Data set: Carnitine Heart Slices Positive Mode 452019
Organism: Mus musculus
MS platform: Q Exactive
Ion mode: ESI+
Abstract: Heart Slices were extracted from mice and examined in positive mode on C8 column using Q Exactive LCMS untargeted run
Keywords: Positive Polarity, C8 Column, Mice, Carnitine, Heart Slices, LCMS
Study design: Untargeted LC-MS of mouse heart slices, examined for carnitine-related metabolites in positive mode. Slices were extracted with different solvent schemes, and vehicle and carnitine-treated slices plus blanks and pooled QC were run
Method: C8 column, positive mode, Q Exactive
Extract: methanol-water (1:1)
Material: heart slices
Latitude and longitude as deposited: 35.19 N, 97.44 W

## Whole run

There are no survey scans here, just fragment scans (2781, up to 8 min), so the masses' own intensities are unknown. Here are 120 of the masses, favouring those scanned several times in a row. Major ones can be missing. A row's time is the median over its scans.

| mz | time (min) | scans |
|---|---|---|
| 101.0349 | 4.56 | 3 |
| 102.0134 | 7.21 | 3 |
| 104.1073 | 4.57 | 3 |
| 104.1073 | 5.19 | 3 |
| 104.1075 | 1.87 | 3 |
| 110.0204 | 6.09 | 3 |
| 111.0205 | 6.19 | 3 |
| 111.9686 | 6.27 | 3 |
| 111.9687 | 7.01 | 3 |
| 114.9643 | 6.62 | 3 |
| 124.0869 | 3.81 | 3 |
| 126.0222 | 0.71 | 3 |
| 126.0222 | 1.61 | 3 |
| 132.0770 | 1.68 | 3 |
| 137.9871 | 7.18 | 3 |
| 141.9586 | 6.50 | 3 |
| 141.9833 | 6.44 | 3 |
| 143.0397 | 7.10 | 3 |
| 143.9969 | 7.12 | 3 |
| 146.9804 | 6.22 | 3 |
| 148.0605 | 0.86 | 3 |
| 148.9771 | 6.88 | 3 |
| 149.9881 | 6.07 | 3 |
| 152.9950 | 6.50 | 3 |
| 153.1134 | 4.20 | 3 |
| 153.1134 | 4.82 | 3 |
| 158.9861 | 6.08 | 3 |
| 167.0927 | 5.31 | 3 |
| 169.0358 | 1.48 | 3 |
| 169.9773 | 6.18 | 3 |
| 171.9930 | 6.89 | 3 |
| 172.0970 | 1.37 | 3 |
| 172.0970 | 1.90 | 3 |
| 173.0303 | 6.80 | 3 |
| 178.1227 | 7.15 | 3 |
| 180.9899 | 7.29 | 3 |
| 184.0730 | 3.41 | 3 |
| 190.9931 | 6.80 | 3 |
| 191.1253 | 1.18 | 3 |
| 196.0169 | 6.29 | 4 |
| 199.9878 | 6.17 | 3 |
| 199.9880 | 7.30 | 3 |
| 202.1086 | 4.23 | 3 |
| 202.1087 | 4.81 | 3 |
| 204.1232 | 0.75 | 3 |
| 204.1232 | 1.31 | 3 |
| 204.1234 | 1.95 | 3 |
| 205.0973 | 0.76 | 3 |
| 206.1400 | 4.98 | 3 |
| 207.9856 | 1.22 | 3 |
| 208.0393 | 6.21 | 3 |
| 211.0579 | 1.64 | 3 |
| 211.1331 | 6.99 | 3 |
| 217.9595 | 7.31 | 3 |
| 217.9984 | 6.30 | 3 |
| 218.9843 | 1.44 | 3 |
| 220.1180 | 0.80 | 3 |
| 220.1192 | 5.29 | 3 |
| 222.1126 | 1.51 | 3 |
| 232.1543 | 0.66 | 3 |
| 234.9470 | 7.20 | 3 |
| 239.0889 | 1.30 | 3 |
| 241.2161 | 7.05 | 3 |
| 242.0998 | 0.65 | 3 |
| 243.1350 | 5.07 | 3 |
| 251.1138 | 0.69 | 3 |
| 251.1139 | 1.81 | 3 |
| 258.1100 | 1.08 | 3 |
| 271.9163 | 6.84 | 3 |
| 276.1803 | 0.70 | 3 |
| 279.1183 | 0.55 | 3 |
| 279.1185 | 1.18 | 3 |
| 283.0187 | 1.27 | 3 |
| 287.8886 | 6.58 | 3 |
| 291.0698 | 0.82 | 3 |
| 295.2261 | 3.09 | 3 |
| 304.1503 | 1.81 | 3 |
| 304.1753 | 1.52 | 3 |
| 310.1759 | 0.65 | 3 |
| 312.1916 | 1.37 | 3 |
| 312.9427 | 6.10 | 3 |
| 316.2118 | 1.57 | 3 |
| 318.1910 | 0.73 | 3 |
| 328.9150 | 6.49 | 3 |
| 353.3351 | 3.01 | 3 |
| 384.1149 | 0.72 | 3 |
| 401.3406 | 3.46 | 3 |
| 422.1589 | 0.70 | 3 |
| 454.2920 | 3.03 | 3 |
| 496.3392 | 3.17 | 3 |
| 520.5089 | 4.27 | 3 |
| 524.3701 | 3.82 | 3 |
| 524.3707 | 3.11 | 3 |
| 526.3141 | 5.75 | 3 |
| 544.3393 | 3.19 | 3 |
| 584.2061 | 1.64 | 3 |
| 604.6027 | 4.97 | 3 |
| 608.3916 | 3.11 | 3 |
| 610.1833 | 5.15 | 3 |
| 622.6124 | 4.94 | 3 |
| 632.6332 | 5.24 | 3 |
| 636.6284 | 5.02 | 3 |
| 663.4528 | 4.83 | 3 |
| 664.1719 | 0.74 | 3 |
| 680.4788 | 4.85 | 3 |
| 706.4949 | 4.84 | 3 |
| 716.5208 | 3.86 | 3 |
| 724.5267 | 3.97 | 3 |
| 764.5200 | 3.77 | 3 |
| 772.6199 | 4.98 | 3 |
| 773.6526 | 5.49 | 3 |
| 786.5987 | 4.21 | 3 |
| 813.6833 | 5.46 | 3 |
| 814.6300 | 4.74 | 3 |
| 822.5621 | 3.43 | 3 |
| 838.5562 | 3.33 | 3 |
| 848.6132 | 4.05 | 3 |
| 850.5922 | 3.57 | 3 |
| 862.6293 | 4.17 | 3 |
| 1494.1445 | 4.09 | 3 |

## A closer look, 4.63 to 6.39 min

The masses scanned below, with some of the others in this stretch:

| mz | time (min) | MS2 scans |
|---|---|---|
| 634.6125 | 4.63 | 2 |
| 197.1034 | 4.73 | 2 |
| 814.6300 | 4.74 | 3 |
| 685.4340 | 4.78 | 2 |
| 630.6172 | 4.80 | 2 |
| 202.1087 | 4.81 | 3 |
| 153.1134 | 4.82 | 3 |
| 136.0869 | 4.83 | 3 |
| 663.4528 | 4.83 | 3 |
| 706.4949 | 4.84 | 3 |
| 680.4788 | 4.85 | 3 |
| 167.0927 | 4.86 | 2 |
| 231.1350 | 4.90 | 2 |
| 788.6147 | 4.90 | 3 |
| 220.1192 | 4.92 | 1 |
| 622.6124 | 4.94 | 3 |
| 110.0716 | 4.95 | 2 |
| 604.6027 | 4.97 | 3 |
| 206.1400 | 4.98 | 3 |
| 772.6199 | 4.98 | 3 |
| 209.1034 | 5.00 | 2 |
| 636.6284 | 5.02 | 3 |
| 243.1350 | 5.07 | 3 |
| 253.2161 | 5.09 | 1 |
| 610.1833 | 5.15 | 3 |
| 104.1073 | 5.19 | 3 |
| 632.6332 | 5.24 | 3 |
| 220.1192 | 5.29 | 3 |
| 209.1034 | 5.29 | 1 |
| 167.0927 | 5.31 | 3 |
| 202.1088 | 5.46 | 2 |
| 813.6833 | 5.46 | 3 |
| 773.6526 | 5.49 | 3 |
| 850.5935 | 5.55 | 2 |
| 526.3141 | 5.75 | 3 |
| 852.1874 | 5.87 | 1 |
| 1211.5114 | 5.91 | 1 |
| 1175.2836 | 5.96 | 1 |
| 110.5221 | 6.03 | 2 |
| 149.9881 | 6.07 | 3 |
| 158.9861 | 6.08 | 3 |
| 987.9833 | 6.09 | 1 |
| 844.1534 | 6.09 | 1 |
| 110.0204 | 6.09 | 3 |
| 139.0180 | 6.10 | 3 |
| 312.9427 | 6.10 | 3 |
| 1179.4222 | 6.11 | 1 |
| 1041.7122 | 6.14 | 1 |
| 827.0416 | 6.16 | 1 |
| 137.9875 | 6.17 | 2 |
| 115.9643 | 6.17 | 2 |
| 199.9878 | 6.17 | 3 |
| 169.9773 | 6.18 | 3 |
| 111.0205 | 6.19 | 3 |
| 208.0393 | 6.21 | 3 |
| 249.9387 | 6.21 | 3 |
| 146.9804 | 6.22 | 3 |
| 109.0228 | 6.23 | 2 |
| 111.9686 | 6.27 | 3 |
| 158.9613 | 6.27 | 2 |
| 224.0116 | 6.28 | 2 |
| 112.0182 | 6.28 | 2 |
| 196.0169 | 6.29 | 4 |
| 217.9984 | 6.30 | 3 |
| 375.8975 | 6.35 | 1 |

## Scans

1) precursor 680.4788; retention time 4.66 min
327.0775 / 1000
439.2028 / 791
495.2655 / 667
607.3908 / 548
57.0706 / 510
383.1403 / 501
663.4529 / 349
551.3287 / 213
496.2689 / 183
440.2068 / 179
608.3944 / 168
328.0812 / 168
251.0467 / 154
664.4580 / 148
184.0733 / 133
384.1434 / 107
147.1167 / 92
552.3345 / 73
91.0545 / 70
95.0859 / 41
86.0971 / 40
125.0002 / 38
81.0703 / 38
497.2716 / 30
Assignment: Likely Tris(2,4-di-tert-butylphenyl)phosphate, CC(C)(C)c1ccc(OP(=O)(Oc2ccc(C(C)(C)C)cc2C(C)(C)C)Oc2ccc(C(C)(C)C)cc2C(C)(C)C)c(C(C)(C)C)c1 (C42H63O4P, [M+NH4]+). Estimated probability 0.72. Likely class: Organic phosphoric acids and derivatives.
Ranked candidates for C42H63O4P [M+NH4]+:
- 0.72 Tris(2,4-di-tert-butylphenyl)phosphate, CC(C)(C)c1ccc(OP(=O)(Oc2ccc(C(C)(C)C)cc2C(C)(C)C)Oc2ccc(C(C)(C)C)cc2C(C)(C)C)c(C(C)(C)C)c1
- 0.28 other
Annotated peaks:
- 57.0706: C4H9+ (piece *C(C)(C)C)
- 91.0545: C7H7+
- 95.0859: C7H11+
- 147.1167: C11H15+
- 251.0467: C12H12O4P+
- 327.0775: C18H16O4P+
- 383.1403: C22H24O4P+
- 439.2028: C26H32O4P+
- 495.2655: C30H40O4P+
- 551.3287: C34H48O4P+
- 607.3908: C38H56O4P+
- 663.4529: C42H64O4P+

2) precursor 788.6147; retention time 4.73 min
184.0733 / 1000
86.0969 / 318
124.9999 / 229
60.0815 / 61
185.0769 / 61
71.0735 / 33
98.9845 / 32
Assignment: phosphatidylcholine; PC 36:1; C44H86NO8P; [M+H]+.
Annotated peaks:
- 60.0815: C3H10N+
- 86.0969: C5H12N+
- 124.9999: C2H6O4P+

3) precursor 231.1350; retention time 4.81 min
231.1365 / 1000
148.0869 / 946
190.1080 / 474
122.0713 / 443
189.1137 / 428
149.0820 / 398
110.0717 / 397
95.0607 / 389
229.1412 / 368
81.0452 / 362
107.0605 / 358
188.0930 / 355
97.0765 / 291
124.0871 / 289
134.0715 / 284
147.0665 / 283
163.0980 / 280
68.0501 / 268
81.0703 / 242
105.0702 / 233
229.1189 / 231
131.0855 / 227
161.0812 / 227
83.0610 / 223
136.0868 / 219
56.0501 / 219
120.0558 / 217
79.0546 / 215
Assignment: Ion formula C11H15N6+; adduct and structure open. This ion alone may not settle the call. Estimated probability 0.96.
Annotated peaks:
- 56.0501: C3H6N+
- 68.0501: C4H6N+
- 79.0546: C6H7+
- 81.0452: C4H5N2+
- 81.0703: C6H9+
- 83.0610: C4H7N2+
- 95.0607: C5H7N2+
- 97.0765: C5H9N2+
- 107.0605: C6H7N2+
- 110.0717: C5H8N3+
- 120.0558: C6H6N3+
- 122.0713: C6H8N3+
- 124.0871: C6H10N3+
- 134.0715: C7H8N3+
- 136.0868: C7H10N3+
- 147.0665: C7H7N4+
- 148.0869: C8H10N3+
- 149.0820: C7H9N4+
- 163.0980: C8H11N4+
- 188.0930: C9H10N5+
- 189.1137: C10H13N4+
- 231.1365: C11H15N6+ (precursor)

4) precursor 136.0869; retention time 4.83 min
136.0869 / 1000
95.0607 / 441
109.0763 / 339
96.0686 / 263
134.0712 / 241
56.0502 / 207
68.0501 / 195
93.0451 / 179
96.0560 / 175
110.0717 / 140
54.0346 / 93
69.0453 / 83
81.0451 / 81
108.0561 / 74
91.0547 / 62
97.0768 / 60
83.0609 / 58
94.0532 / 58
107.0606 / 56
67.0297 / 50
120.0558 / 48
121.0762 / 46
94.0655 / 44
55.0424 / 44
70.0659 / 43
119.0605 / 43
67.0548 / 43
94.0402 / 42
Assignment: Ion formula C7H10N3+; adduct and structure open. Estimated probability 0.97.
Annotated peaks:
- 54.0346: C3H4N+
- 56.0502: C3H6N+
- 67.0297: C3H3N2+
- 67.0548: C5H7+
- 68.0501: C4H6N+
- 69.0453: C3H5N2+
- 70.0659: C4H8N+
- 81.0451: C4H5N2+
- 83.0609: C4H7N2+
- 93.0451: C5H5N2+
- 94.0402: C4H4N3+
- 94.0532: C5H6N2+•
- 94.0655: C6H8N+
- 95.0607: C5H7N2+
- 96.0560: C4H6N3+
- 97.0768: C5H9N2+
- 107.0606: C6H7N2+
- 108.0561: C5H6N3+
- 109.0763: C6H9N2+
- 110.0717: C5H8N3+
- 119.0605: C7H7N2+
- 120.0558: C6H6N3+
- 136.0869: C7H10N3+ (precursor)

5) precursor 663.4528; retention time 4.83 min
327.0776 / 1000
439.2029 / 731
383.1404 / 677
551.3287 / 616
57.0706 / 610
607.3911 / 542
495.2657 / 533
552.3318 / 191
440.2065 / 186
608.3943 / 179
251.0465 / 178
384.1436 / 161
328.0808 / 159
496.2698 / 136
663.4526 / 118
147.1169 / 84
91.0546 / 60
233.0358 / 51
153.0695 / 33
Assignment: Comes out with scan 1, and the two masses fit one molecule, C42H63O4P, as [M+NH4]+ there and [M+H]+ here. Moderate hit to Tris(2,4-di-tert-butylphenyl)phosphate, CC(C)(C)c1ccc(OP(=O)(Oc2ccc(C(C)(C)C)cc2C(C)(C)C)Oc2ccc(C(C)(C)C)cc2C(C)(C)C)c(C(C)(C)C)c1; C42H63O4P as [M+H]+. The formula is firmer than the structure. Belongs to Organic acids and derivatives / Organic phosphoric acids and derivatives.
Annotated peaks:
- 327.0776: C18H16O4P+
- 383.1404: C22H24O4P+
- 439.2029: C26H32O4P+
- 495.2657: C30H40O4P+
- 551.3287: C34H48O4P+
- 607.3911: C38H56O4P+
- 663.4526: C42H64O4P+ (precursor)

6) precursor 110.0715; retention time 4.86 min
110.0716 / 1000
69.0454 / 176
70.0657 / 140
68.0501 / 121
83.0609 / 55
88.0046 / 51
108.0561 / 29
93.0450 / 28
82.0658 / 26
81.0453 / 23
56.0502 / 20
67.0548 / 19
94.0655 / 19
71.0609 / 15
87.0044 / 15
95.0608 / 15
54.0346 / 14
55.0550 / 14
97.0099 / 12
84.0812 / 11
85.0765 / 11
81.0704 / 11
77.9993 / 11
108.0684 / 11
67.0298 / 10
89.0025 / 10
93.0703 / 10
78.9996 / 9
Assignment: Ion formula C5H8N3+; adduct and structure open. Estimated probability 1.00.
Annotated peaks:
- 54.0346: C3H4N+
- 55.0550: C4H7+
- 56.0502: C3H6N+
- 67.0298: C3H3N2+
- 68.0501: C4H6N+
- 69.0454: C3H5N2+
- 70.0657: C4H8N+
- 71.0609: C3H7N2+
- 81.0453: C4H5N2+
- 83.0609: C4H7N2+
- 93.0450: C5H5N2+

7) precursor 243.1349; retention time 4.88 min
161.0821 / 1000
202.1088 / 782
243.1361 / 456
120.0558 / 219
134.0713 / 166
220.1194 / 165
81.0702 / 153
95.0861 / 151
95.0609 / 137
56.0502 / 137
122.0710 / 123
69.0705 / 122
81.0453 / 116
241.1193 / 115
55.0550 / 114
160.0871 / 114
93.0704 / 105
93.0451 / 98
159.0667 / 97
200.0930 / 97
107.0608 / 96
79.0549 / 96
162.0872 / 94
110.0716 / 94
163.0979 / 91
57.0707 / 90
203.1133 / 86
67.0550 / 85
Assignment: Ion formula C12H15N6+; adduct and structure open. This ion alone may not settle the call. Estimated probability 0.96.
Annotated peaks:
- 55.0550: C4H7+
- 56.0502: C3H6N+
- 57.0707: C4H9+
- 67.0550: C5H7+
- 69.0705: C5H9+
- 79.0549: C6H7+
- 81.0453: C4H5N2+
- 81.0702: C6H9+
- 93.0451: C5H5N2+
- 93.0704: C7H9+
- 95.0609: C5H7N2+
- 95.0861: C7H11+
- 107.0608: C6H7N2+
- 110.0716: C5H8N3+
- 120.0558: C6H6N3+
- 122.0710: C6H8N3+
- 134.0713: C7H8N3+
- 159.0667: C8H7N4+
- 160.0871: C9H10N3+
- 161.0821: C8H9N4+
- 163.0979: C8H11N4+
- 200.0930: C10H10N5+
- 202.1088: C10H12N5+
- 243.1361: C12H15N6+ (precursor)

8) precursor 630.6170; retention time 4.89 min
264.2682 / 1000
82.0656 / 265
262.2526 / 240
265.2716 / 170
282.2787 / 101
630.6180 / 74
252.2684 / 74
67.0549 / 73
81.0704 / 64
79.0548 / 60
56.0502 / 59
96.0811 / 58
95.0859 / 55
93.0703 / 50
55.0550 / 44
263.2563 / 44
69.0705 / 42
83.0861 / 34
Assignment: Cer 18:1;O2/24:1, C42H81NO3, [M+H-H2O]+; ceramide by its class-specific fragments.
Annotated peaks:
- 55.0550: C4H7+
- 56.0502: C3H6N+
- 67.0549: C5H7+
- 69.0705: C5H9+
- 79.0548: C6H7+
- 81.0704: C6H9+
- 82.0656: C5H8N+
- 93.0703: C7H9+
- 95.0859: C7H11+
- 96.0811: C6H10N+
- 252.2684: C17H34N+
- 262.2526: C18H32N+
- 264.2682: C18H34N+
- 282.2787: C18H36NO+
- 630.6180: C42H80NO2+ (precursor)

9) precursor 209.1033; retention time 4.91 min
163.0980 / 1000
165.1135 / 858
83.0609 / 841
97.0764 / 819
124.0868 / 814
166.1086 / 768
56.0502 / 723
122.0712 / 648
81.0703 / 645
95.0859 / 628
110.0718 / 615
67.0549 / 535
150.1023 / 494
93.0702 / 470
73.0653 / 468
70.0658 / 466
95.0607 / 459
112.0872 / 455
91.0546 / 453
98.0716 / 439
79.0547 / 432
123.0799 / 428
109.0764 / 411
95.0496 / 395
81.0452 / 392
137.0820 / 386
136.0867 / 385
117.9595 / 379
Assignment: Tentative composition C9H13N4O2+. This scan alone may not settle the call. Estimated probability 0.84.
Annotated peaks:
- 56.0502: C3H6N+
- 67.0549: C5H7+
- 70.0658: C4H8N+
- 73.0653: C4H9O+
- 79.0547: C6H7+
- 81.0452: C4H5N2+
- 81.0703: C6H9+
- 83.0609: C4H7N2+
- 91.0546: C7H7+
- 93.0702: C7H9+
- 95.0496: C6H7O+
- 95.0607: C5H7N2+
- 95.0859: C7H11+
- 97.0764: C5H9N2+
- 98.0716: C4H8N3+
- 109.0764: C6H9N2+
- 110.0718: C5H8N3+
- 112.0872: C5H10N3+
- 122.0712: C6H8N3+
- 124.0868: C6H10N3+
- 136.0867: C7H10N3+
- 137.0820: C6H9N4+
- 150.1023: C8H12N3+
- 163.0980: C8H11N4+
- 165.1135: C8H13N4+

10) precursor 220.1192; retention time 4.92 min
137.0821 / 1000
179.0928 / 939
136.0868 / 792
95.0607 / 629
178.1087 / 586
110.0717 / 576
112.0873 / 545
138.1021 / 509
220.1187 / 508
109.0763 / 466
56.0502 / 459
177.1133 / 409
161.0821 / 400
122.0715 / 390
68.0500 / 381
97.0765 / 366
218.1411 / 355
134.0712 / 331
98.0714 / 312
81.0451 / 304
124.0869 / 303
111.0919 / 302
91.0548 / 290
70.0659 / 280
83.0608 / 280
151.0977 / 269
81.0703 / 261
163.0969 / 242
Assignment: Tentative composition C10H14N5O+. Estimated probability 0.69.
Annotated peaks:
- 56.0502: C3H6N+
- 68.0500: C4H6N+
- 70.0659: C4H8N+
- 81.0451: C4H5N2+
- 81.0703: C6H9+
- 83.0608: C4H7N2+
- 91.0548: C7H7+
- 95.0607: C5H7N2+
- 97.0765: C5H9N2+
- 98.0714: C4H8N3+
- 109.0763: C6H9N2+
- 110.0717: C5H8N3+
- 111.0919: C6H11N2+
- 112.0873: C5H10N3+
- 122.0715: C6H8N3+
- 124.0869: C6H10N3+
- 134.0712: C7H8N3+
- 136.0868: C7H10N3+
- 137.0821: C6H9N4+
- 138.1021: C7H12N3+
- 151.0977: C7H11N4+
- 161.0821: C8H9N4+
- 178.1087: C8H12N5+
- 179.0928: C8H11N4O+
- 220.1187: C10H14N5O+ (precursor)

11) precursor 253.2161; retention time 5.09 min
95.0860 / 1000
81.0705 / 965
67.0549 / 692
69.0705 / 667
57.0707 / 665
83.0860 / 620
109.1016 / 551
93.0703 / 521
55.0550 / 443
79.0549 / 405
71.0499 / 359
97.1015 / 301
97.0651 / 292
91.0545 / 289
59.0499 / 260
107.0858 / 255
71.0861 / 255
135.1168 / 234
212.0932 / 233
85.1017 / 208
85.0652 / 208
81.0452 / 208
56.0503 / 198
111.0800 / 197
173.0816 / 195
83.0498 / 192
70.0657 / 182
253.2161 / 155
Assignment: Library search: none. Formula: undetermined. Small ions: 135.1168 C10H15+, 109.1016 C8H13+, 107.0858 C8H11+, 97.1015 C7H13+, 97.0651 C6H9O+, 95.0860 C7H11+, 93.0703 C7H9+, 85.1017 C6H13+, 85.0652 C5H9O+, 83.0860 C6H11+, 83.0498 C5H7O+, 81.0705 C6H9+, 79.0549 C6H7+, 71.0861 C5H11+, 71.0499 C4H7O+, 69.0705 C5H9+, 67.0549 C5H7+, 59.0499 C3H7O+, 57.0707 C4H9+, 55.0550 C4H7+.

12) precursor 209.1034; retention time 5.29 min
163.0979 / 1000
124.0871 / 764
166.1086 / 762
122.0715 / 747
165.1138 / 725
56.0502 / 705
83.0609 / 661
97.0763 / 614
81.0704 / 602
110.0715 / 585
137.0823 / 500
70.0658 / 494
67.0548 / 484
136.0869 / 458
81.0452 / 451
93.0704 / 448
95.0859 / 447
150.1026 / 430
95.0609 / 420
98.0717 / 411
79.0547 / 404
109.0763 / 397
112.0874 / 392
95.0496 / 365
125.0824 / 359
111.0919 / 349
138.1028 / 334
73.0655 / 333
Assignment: Ion formula C9H13N4O2+; adduct and structure open. This scan alone may not settle the call. Estimated probability 0.95.
Ranked candidates for C9H14N4O3 [M+H-H2O]+:
- 0.20 Carnosine, NCCC(=O)NC(Cc1cnc[nH]1)C(=O)O
- 0.80 other
Annotated peaks:
- 56.0502: C3H6N+
- 67.0548: C5H7+
- 70.0658: C4H8N+
- 73.0655: C4H9O+
- 79.0547: C6H7+
- 81.0452: C4H5N2+
- 81.0704: C6H9+
- 83.0609: C4H7N2+
- 93.0704: C7H9+
- 95.0496: C6H7O+
- 95.0609: C5H7N2+
- 95.0859: C7H11+
- 97.0763: C5H9N2+
- 98.0717: C4H8N3+
- 109.0763: C6H9N2+
- 110.0715: C5H8N3+
- 111.0919: C6H11N2+
- 112.0874: C5H10N3+
- 122.0715: C6H8N3+
- 124.0871: C6H10N3+
- 125.0824: C5H9N4+
- 136.0869: C7H10N3+
- 137.0823: C6H9N4+
- 138.1028: C7H12N3+
- 150.1026: C8H12N3+
- 163.0979: C8H11N4+
- 165.1138: C8H13N4+

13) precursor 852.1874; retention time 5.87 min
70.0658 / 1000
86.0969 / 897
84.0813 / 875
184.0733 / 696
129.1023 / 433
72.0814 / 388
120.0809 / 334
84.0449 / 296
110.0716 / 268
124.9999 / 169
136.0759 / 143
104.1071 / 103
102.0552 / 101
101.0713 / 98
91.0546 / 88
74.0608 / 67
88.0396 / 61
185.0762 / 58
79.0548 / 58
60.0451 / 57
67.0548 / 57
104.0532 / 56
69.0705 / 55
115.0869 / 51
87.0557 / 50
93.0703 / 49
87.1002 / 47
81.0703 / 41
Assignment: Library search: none. Formula: undetermined. Small ions: 120.0809 C8H10N+, 115.0869 C5H11N2O+, 110.0716 C5H8N3+, 104.1071 C5H14NO+, 102.0552 C4H8NO2+, 101.0713 C4H9N2O+, 91.0546 C7H7+, 88.0396 C3H6NO2+, 86.0969 C5H12N+, 84.0813 C5H10N+, 84.0449 C4H6NO+, 79.0548 C6H7+, 74.0608 C3H8NO+, 72.0814 C4H10N+, 70.0658 C4H8N+, 69.0705 C5H9+, 67.0548 C5H7+, 60.0451 C2H6NO+. Commonly read as 120.0809 (phenylalanine immonium), 110.0716 (histidine immonium), 84.0813 (lysine or pipecolate immonium), though other structures fit.

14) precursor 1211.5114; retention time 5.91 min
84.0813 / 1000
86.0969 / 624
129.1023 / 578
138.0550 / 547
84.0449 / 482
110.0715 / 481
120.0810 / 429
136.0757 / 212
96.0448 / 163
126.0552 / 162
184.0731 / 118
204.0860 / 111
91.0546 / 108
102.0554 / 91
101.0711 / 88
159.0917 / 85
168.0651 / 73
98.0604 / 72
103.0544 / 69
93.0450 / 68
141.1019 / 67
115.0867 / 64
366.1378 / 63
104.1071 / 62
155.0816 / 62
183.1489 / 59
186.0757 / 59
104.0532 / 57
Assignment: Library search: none. Formula: undetermined. Small ions: 159.0917 C10H11N2+, 120.0810 C8H10N+, 115.0867 C5H11N2O+, 110.0715 C5H8N3+, 104.1071 C5H14NO+, 103.0544 C8H7+, 102.0554 C4H8NO2+, 101.0711 C4H9N2O+, 98.0604 C5H8NO+, 96.0448 C5H6NO+, 93.0450 C5H5N2+, 91.0546 C7H7+, 86.0969 C5H12N+, 84.0813 C5H10N+, 84.0449 C4H6NO+. Commonly read as 120.0810 (phenylalanine immonium), 110.0715 (histidine immonium), 84.0813 (lysine or pipecolate immonium), though other structures fit.

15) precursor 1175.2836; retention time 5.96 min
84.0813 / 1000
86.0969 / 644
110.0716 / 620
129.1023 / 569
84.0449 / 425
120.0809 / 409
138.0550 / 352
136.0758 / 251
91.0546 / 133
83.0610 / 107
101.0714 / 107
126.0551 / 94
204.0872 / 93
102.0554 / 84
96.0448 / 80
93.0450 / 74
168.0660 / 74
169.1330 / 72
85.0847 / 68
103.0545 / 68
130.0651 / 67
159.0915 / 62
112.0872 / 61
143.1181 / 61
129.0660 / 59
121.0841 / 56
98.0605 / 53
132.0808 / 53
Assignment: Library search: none. Formula: undetermined. Small ions: 168.0660 C8H10NO3+, 159.0915 C10H11N2+, 132.0808 C9H10N+, 130.0651 C9H8N+, 129.0660 C5H9N2O2+, 120.0809 C8H10N+, 112.0872 C5H10N3+, 110.0716 C5H8N3+, 103.0545 C8H7+, 102.0554 C4H8NO2+, 101.0714 C4H9N2O+, 98.0605 C5H8NO+, 96.0448 C5H6NO+, 93.0450 C5H5N2+, 91.0546 C7H7+, 86.0969 C5H12N+, 84.0813 C5H10N+, 84.0449 C4H6NO+, 83.0610 C4H7N2+. Commonly read as 120.0809 (phenylalanine immonium), 110.0716 (histidine immonium), 84.0813 (lysine or pipecolate immonium), though other structures fit.

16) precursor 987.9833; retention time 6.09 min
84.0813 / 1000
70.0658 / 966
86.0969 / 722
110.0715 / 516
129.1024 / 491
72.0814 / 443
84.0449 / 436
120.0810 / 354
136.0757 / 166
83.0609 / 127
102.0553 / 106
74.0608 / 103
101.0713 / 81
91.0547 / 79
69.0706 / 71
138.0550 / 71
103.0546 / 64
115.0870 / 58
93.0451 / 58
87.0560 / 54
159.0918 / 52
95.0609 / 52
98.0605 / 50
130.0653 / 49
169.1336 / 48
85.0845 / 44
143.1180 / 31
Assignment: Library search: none. Formula: undetermined. Small ions: 159.0918 C10H11N2+, 120.0810 C8H10N+, 115.0870 C5H11N2O+, 110.0715 C5H8N3+, 103.0546 C8H7+, 102.0553 C4H8NO2+, 101.0713 C4H9N2O+, 95.0609 C5H7N2+, 93.0451 C5H5N2+, 91.0547 C7H7+, 87.0560 C3H7N2O+, 86.0969 C5H12N+, 84.0813 C5H10N+, 84.0449 C4H6NO+, 83.0609 C4H7N2+, 74.0608 C3H8NO+, 72.0814 C4H10N+, 70.0658 C4H8N+, 69.0706 C5H9+. Commonly read as 120.0810 (phenylalanine immonium), 110.0715 (histidine immonium), 86.0969 (leucine or isoleucine immonium), though other structures fit.

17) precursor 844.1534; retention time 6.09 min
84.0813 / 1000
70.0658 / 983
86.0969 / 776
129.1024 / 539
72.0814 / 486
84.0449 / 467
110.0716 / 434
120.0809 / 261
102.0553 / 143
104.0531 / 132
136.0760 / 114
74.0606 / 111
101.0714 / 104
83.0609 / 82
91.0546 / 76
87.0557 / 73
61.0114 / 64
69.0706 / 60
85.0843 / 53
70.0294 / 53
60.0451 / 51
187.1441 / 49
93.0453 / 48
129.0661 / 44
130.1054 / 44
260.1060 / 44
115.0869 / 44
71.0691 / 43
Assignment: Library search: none. Formula: undetermined. Small ions: 120.0809 C8H10N+, 110.0716 C5H8N3+, 102.0553 C4H8NO2+, 101.0714 C4H9N2O+, 91.0546 C7H7+, 87.0557 C3H7N2O+, 86.0969 C5H12N+, 84.0813 C5H10N+, 84.0449 C4H6NO+, 83.0609 C4H7N2+, 74.0606 C3H8NO+, 72.0814 C4H10N+, 70.0658 C4H8N+, 70.0294 C3H4NO+, 69.0706 C5H9+, 60.0451 C2H6NO+. Commonly read as 120.0809 (phenylalanine immonium), 110.0716 (histidine immonium), 84.0813 (lysine or pipecolate immonium), though other structures fit.

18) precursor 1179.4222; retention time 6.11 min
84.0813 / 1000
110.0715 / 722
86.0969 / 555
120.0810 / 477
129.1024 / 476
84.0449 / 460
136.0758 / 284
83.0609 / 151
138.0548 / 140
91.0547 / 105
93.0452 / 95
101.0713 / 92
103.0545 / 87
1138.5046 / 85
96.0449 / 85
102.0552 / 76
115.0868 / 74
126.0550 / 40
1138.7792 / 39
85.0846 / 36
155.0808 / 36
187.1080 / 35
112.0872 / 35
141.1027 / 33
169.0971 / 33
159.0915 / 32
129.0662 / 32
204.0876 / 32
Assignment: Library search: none. Formula: undetermined. Small ions: 120.0810 C8H10N+, 115.0868 C5H11N2O+, 110.0715 C5H8N3+, 103.0545 C8H7+, 102.0552 C4H8NO2+, 101.0713 C4H9N2O+, 96.0449 C5H6NO+, 93.0452 C5H5N2+, 91.0547 C7H7+, 86.0969 C5H12N+, 84.0813 C5H10N+, 84.0449 C4H6NO+, 83.0609 C4H7N2+. Commonly read as 120.0810 (phenylalanine immonium), 110.0715 (histidine immonium), 86.0969 (leucine or isoleucine immonium), though other structures fit.

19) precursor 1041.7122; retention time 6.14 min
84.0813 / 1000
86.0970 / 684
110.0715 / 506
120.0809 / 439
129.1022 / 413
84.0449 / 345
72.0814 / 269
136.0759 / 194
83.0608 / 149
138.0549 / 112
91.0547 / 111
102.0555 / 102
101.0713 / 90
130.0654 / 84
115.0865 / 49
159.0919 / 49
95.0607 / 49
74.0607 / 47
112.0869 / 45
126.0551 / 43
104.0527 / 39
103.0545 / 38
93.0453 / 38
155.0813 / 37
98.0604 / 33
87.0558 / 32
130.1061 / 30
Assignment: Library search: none. Formula: undetermined. Small ions: 130.0654 C9H8N+, 120.0809 C8H10N+, 110.0715 C5H8N3+, 102.0555 C4H8NO2+, 101.0713 C4H9N2O+, 91.0547 C7H7+, 86.0970 C5H12N+, 84.0813 C5H10N+, 84.0449 C4H6NO+, 83.0608 C4H7N2+, 72.0814 C4H10N+. Commonly read as 120.0809 (phenylalanine immonium), 110.0715 (histidine immonium), 86.0970 (leucine or isoleucine immonium), though other structures fit.

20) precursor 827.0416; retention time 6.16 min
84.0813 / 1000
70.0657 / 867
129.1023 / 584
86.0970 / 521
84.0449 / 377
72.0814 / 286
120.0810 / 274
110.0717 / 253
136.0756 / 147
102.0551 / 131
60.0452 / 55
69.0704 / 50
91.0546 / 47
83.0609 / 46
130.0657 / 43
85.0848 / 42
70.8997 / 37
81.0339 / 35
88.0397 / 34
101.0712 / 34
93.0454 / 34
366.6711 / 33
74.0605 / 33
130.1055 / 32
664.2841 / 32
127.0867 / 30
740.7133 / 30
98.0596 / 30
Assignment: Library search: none. Formula: undetermined. Small ions: 120.0810 C8H10N+, 110.0717 C5H8N3+, 102.0551 C4H8NO2+, 86.0970 C5H12N+, 84.0813 C5H10N+, 84.0449 C4H6NO+, 72.0814 C4H10N+, 70.0657 C4H8N+, 69.0704 C5H9+, 60.0452 C2H6NO+. Commonly read as 120.0810 (phenylalanine immonium), 110.0717 (histidine immonium), 86.0970 (leucine or isoleucine immonium), though other structures fit.

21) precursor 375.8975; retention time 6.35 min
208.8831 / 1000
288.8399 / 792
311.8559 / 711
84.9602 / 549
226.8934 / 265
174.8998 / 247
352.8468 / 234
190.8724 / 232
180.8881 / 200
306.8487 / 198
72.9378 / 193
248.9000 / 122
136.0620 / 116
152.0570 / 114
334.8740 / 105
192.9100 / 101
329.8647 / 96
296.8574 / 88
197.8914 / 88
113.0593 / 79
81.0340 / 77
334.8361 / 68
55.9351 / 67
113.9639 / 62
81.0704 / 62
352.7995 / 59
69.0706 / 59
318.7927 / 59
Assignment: Reads as inorganic or metal-containing ion. Estimated probability 0.80.

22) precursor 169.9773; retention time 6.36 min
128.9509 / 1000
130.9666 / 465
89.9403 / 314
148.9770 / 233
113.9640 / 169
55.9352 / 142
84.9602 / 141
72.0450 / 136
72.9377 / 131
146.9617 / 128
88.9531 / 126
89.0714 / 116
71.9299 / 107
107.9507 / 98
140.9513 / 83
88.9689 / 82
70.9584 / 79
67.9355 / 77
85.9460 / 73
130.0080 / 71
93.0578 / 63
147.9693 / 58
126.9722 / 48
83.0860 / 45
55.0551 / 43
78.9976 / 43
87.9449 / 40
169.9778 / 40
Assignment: Reads as inorganic or metal-containing ion. Estimated probability 0.80.

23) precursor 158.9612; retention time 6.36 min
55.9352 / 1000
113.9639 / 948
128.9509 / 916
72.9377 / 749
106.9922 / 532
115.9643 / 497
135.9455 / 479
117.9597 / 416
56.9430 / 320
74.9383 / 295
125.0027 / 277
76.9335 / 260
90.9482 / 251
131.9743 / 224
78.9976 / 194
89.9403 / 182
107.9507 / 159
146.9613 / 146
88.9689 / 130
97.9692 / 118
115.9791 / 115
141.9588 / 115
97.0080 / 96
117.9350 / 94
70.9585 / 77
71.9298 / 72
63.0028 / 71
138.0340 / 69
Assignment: Reads as inorganic or metal-containing ion. Estimated probability 0.80.

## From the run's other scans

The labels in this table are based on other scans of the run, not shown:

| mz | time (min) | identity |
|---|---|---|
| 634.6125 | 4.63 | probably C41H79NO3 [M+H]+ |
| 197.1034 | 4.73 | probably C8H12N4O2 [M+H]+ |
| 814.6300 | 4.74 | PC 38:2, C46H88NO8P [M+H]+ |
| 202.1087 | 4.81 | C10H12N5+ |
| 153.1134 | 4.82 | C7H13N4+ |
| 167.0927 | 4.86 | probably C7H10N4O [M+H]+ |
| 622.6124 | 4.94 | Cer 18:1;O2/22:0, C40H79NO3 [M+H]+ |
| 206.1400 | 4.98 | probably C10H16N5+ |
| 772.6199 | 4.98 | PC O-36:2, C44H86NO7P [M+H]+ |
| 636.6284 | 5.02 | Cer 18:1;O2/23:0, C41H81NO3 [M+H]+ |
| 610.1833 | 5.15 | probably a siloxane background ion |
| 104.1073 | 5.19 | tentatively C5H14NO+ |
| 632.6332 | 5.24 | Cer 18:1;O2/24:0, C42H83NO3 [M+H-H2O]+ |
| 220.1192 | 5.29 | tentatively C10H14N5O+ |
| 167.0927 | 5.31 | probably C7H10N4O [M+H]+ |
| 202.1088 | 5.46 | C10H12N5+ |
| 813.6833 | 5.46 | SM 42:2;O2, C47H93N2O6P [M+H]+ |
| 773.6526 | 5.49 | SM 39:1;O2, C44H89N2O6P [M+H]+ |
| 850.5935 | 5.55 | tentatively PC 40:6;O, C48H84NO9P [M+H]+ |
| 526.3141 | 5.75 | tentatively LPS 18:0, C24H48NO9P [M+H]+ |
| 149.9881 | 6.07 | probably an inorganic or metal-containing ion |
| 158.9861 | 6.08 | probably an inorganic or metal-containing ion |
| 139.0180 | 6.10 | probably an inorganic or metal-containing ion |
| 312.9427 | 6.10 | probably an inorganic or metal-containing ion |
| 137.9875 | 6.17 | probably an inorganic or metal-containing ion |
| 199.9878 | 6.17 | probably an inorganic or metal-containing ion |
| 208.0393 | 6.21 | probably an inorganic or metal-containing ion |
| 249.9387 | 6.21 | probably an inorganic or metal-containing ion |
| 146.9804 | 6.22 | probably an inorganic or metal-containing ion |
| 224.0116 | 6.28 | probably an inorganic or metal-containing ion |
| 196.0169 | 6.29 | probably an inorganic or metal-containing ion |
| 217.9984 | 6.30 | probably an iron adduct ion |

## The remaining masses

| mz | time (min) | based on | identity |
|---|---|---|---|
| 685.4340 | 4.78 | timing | probably [M+Na]+ of the molecule that gives 680.4788 (likely Tris(2,4-di-tert-butylphenyl)phosphate), usually a lab contaminant |
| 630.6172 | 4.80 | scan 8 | Cer 18:1;O2/24:1, C42H81NO3 [M+H-H2O]+ |
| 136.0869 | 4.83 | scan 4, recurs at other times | C7H10N3+ (perhaps background, or a peak's tail) |
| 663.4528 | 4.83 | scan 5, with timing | probably [M+H]+ of the molecule that gives 680.4788 (likely Tris(2,4-di-tert-butylphenyl)phosphate), usually a lab contaminant |
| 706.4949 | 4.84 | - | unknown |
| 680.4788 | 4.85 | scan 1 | likely Tris(2,4-di-tert-butylphenyl)phosphate, C42H63O4P [M+NH4]+, usually a lab contaminant |
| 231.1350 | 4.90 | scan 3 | probably C11H15N6+ |
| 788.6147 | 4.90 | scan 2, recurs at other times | PC 36:1, C44H86NO8P [M+H]+ (perhaps background, or a peak's tail) |
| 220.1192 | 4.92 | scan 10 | tentatively C10H14N5O+ |
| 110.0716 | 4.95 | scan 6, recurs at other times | C5H8N3+ (perhaps background, or a peak's tail) |
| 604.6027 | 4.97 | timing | probably [M+H-H2O]+ of the molecule that gives 622.6124 (Cer 18:1;O2/22:0) |
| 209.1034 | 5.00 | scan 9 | tentatively C9H13N4O2+ |
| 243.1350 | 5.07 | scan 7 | probably C12H15N6+ |
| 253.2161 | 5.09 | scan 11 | unknown |
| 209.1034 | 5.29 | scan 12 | probably C9H13N4O2+ |
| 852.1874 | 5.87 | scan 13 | unknown |
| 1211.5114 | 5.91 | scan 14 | unknown |
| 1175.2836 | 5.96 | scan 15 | unknown |
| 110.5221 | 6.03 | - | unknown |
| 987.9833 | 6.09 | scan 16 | unknown |
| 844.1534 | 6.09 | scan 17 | unknown |
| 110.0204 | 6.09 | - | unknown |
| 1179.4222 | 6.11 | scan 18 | unknown |
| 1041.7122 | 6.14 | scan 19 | unknown |
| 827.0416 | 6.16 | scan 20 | unknown |
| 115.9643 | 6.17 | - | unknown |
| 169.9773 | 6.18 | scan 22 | probably an inorganic or metal-containing ion |
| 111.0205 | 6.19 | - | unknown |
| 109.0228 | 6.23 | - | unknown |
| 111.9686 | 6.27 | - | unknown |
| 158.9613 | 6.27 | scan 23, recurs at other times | probably an inorganic or metal-containing ion (perhaps background, or a peak's tail) |
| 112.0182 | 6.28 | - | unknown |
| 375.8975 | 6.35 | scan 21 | probably an inorganic or metal-containing ion |

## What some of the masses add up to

- At 4.85 min, 3 masses probably come from one molecule, likely Tris(2,4-di-tert-butylphenyl)phosphate (C42H63O4P), usually a lab contaminant: 680.4788 [M+NH4]+, 663.4528 [M+H]+ and 685.4340 [M+Na]+.
- At 4.94 min, 2 masses probably come from one molecule, Cer 18:1;O2/22:0 (C40H79NO3): 622.6124 [M+H]+ and 604.6027 [M+H-H2O]+.